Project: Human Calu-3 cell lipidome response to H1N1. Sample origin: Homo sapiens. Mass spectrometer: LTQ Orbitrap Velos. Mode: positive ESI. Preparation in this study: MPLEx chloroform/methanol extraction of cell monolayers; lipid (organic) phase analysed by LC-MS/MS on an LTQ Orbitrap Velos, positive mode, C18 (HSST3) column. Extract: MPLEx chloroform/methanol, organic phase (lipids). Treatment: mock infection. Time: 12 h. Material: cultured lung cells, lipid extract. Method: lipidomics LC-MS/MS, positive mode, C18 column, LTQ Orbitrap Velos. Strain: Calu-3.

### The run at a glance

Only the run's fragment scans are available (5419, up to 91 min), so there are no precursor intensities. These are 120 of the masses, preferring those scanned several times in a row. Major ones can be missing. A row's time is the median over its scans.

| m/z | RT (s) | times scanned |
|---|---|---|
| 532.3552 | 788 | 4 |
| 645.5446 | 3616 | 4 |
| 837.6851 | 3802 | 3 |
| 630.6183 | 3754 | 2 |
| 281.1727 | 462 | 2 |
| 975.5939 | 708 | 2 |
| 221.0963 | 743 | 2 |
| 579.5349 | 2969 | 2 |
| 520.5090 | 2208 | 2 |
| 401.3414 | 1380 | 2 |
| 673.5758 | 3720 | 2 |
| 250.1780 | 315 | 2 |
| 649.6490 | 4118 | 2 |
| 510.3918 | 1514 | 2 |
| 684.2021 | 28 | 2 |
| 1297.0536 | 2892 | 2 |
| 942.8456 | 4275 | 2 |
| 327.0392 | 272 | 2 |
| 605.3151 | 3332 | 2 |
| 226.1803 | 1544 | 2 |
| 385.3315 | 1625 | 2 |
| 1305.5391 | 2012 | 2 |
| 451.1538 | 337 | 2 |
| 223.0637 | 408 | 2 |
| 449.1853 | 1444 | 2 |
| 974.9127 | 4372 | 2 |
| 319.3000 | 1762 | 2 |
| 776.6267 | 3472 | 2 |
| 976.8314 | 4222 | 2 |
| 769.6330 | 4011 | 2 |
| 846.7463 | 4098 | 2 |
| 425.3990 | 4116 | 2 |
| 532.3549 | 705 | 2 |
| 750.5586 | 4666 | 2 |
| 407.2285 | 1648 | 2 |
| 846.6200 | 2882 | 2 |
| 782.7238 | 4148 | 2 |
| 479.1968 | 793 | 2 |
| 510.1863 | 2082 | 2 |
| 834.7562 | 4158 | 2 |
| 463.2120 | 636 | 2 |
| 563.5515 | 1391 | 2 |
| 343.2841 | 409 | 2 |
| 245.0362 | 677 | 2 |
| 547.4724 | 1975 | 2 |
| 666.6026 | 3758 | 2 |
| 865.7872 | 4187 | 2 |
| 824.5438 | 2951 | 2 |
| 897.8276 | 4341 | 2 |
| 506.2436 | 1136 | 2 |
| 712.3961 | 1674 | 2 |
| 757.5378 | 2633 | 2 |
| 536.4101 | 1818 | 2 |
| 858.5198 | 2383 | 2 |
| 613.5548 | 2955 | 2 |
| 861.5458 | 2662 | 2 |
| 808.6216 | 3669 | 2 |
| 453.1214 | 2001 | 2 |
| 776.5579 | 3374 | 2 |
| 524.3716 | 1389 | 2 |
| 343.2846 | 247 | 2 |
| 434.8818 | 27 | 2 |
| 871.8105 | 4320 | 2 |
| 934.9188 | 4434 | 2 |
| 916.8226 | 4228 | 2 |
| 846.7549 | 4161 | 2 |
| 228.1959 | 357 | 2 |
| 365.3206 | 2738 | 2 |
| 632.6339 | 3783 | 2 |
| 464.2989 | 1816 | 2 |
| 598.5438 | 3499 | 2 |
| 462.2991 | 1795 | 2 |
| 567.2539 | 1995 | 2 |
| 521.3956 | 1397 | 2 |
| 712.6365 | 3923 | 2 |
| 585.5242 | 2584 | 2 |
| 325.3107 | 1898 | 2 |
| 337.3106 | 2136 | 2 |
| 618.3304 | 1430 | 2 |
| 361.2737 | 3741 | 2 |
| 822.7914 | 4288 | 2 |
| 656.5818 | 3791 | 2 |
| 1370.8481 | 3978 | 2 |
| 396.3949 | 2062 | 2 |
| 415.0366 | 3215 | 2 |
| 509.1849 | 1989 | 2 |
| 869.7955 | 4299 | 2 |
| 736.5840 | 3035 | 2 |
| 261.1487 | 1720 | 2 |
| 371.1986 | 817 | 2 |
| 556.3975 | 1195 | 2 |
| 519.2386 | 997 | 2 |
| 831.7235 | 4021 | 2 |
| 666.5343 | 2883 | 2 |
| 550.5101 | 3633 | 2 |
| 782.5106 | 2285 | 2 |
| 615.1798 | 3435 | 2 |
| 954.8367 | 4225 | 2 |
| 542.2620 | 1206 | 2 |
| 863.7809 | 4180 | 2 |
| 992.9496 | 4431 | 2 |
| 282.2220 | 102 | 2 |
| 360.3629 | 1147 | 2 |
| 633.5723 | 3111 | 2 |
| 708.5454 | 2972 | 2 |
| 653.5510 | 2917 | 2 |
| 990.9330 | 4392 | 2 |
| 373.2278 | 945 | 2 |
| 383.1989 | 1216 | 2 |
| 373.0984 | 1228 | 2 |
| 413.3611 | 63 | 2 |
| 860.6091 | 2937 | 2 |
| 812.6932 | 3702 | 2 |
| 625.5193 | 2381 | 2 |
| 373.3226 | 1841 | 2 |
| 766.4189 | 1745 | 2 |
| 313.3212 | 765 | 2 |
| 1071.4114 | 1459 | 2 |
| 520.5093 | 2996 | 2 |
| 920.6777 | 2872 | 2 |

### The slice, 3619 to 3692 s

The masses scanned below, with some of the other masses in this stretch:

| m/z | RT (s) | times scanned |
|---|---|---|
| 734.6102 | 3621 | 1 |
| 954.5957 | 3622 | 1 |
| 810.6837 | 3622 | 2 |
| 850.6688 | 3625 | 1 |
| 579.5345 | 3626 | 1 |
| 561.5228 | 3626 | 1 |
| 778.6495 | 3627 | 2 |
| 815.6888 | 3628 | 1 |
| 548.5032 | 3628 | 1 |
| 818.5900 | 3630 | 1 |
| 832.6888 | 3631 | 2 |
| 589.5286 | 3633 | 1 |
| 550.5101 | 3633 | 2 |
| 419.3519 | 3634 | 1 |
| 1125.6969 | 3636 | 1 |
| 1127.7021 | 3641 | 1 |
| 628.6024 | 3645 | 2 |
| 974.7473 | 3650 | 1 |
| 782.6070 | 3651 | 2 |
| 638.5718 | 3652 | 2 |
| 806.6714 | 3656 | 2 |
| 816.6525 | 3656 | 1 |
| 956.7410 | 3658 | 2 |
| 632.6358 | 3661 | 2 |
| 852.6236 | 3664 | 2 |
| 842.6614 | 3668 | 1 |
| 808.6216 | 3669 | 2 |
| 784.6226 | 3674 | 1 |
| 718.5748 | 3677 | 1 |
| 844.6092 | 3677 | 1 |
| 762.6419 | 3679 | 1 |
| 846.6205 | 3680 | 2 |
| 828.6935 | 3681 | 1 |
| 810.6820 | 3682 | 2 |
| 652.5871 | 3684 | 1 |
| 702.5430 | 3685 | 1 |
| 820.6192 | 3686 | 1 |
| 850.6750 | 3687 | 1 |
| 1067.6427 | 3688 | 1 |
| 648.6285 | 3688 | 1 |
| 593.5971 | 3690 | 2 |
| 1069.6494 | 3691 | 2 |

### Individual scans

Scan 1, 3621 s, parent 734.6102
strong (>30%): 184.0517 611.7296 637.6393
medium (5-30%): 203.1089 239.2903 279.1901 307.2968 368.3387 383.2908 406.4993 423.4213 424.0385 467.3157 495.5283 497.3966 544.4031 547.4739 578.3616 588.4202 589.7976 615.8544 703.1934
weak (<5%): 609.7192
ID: Tentative composition C41H85NO7P+. A better scan would help confirm this.

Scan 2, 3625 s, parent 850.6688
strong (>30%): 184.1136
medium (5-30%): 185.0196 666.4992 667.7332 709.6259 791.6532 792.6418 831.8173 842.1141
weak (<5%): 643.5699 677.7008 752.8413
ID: Tentative composition C50H93NO7P+. A better scan would help confirm this.

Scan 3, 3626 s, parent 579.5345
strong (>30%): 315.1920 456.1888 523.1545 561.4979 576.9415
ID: Tentative composition C37H71O4+. A better scan would help confirm this.

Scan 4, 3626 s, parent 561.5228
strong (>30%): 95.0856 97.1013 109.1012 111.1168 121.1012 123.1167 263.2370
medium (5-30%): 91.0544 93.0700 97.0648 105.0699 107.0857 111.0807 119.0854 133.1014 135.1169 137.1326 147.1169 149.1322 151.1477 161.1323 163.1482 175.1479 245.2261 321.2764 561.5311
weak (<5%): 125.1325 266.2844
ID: Tentative formulas, best first: C37H69O3+, score 0.84. Under C37H69O3+: peaks explained: 111.1168 C8H15+, 109.1012 C8H13+, 97.1013 C7H13+, 95.0856 C7H11+.

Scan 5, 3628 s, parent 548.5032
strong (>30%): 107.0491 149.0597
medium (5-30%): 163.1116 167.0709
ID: Fragments: 167.0709 C9H11O3+, 163.1116 C11H15O+, 149.0597 C9H9O2+, 107.0491 C7H7O+. [M+NH4]+ of C35H62O3; probably Irganox 1076, CCCCCCCCCCCCCCCCCCOC(=O)CCc1cc(C(C)(C)C)c(O)c(C(C)(C)C)c1 or a near isomer.

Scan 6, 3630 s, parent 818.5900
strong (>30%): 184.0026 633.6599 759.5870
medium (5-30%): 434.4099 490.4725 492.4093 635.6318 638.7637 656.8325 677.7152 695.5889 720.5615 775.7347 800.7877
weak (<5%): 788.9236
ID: Tentative composition C44H85NO10P+.

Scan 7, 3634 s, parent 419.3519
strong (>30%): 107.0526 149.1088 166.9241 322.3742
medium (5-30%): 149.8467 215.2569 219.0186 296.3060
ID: Tentative composition C27H47O3+. A better scan would help confirm this. Some main peaks are unassigned, so the spectrum may be mixed.

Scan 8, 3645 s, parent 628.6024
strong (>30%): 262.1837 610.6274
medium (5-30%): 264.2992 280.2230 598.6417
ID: Reads as inorganic or metal-containing ion.

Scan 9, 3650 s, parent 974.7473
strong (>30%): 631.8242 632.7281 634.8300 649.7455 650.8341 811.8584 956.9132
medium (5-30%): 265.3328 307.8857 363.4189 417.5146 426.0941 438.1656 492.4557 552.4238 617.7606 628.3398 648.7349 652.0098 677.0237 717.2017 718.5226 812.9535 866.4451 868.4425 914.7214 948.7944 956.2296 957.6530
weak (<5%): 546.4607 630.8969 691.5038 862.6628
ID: Tentative composition C54H104NO13+. A better scan would help confirm this.

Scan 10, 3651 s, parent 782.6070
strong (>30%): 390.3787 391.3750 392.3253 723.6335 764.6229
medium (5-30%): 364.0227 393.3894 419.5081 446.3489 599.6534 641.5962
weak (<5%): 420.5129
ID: Tentative composition C45H85NO7P+.

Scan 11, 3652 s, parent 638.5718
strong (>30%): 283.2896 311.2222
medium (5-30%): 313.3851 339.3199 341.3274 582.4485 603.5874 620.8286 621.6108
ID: The ion is C39H76NO5+. A better scan would help confirm this.

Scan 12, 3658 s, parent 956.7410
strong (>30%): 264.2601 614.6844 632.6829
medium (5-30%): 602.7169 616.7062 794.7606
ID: The ion is C54H102NO12+. A better scan would help confirm this.

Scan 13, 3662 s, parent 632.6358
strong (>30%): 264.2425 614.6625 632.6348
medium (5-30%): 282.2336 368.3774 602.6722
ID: Reads as inorganic or metal-containing ion.

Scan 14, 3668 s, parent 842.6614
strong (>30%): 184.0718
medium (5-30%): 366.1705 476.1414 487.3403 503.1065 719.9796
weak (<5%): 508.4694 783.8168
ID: [M+H]+ of PC 40:2, C48H92NO8P (rule-based lipid annotation).

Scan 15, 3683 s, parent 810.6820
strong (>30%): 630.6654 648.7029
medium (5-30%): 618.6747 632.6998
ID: Probably HexCer 42:2;O2, C48H91NO8, as [M+H]+.

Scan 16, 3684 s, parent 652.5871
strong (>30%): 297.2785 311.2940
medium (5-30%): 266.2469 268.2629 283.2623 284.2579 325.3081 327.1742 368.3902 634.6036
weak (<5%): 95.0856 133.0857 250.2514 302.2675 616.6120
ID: Tentative formulas, best first: C40H78NO5+, score 0.88. If right, neutral C40H74O5, [M+NH4]+.

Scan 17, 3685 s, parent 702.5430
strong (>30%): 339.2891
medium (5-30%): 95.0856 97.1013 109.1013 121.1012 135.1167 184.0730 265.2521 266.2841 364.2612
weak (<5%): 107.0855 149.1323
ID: Assigned ions: 364.2612 C18H39NO4P+, 339.2891 C21H39O3+, 266.2841 C18H36N+. Ion C39H77NO7P+, likely [M+H]+ of C39H76NO7P; structure open. Likely class: Glycerophospholipids.

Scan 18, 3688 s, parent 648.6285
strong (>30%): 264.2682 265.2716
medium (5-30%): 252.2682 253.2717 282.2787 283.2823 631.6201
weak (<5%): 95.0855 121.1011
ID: Lipid: Cer 18:1;O2/24:1 (C42H81NO3, [M+H]+). Double-bond positions are not determined.

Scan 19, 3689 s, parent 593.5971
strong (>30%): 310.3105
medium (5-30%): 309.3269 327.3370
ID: Assigned ions: 327.3370 C20H43N2O+, 310.3105 C20H40NO+, 309.3269 C20H41N2+. [M+H]+ of C38H76N2O2; a weak lead is CCCCCCCCCCCCCCCCCC(=O)NCCNC(=O)CCCCCCCCCCCCCCCCC or something close to it.
Candidates for C38H76N2O2 [M+H]+, with the chance of each:
- 0.48 CCCCCCCCCCCCCCCCCC(=O)NCCNC(=O)CCCCCCCCCCCCCCCCC
- 0.52 none of these

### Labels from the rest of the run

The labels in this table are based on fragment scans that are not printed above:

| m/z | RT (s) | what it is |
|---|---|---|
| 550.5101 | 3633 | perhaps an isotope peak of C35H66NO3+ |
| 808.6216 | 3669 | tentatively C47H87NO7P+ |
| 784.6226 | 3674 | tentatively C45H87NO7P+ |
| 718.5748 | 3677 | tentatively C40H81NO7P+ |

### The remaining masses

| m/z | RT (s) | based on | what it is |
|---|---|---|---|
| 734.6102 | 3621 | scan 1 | tentatively C41H85NO7P+ |
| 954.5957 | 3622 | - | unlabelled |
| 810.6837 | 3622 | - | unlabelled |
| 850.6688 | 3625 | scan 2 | tentatively C50H93NO7P+ |
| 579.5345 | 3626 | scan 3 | tentatively C37H71O4+ |
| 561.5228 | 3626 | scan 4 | unlabelled |
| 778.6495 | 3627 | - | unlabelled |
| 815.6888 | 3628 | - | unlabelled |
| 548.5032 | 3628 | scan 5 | likely Irganox 1076 or an isomer, C35H62O3 [M+NH4]+, usually a lab contaminant |
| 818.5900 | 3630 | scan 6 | tentatively C44H85NO10P+ |
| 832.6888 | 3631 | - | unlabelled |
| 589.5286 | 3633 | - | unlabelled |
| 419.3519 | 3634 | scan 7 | tentatively C27H47O3+ (the spectrum may be mixed) |
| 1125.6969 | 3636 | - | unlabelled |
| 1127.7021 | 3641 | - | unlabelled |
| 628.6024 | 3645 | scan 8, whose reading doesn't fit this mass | unlabelled |
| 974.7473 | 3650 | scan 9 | tentatively C54H104NO13+ |
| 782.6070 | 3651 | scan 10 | tentatively C45H85NO7P+ |
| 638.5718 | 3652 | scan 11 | probably C39H76NO5+ |
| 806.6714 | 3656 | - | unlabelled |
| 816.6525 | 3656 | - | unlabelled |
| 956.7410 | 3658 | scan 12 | probably C54H102NO12+ |
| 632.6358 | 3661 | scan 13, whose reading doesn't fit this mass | unlabelled |
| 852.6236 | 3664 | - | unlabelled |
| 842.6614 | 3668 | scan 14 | PC 40:2, C48H92NO8P [M+H]+ |
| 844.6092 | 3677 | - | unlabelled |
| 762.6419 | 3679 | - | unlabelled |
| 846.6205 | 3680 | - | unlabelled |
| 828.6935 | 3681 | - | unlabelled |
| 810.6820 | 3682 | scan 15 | likely HexCer 42:2;O2, C48H91NO8 [M+H]+ |
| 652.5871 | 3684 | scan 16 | unlabelled |
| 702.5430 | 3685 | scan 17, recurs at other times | probably C39H76NO7P [M+H]+ (perhaps background, or a peak's tail) |
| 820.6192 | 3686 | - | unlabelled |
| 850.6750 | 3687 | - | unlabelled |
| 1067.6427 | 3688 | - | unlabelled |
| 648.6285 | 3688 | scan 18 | Cer 18:1;O2/24:1, C42H81NO3 [M+H]+ |
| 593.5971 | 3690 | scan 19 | tentatively CCCCCCCCCCCCCCCCCC(=O)NCCNC(=O)CCCCCCCCCCCCCCCCC or an isomer, C38H76N2O2 [M+H]+, usually a lab contaminant |
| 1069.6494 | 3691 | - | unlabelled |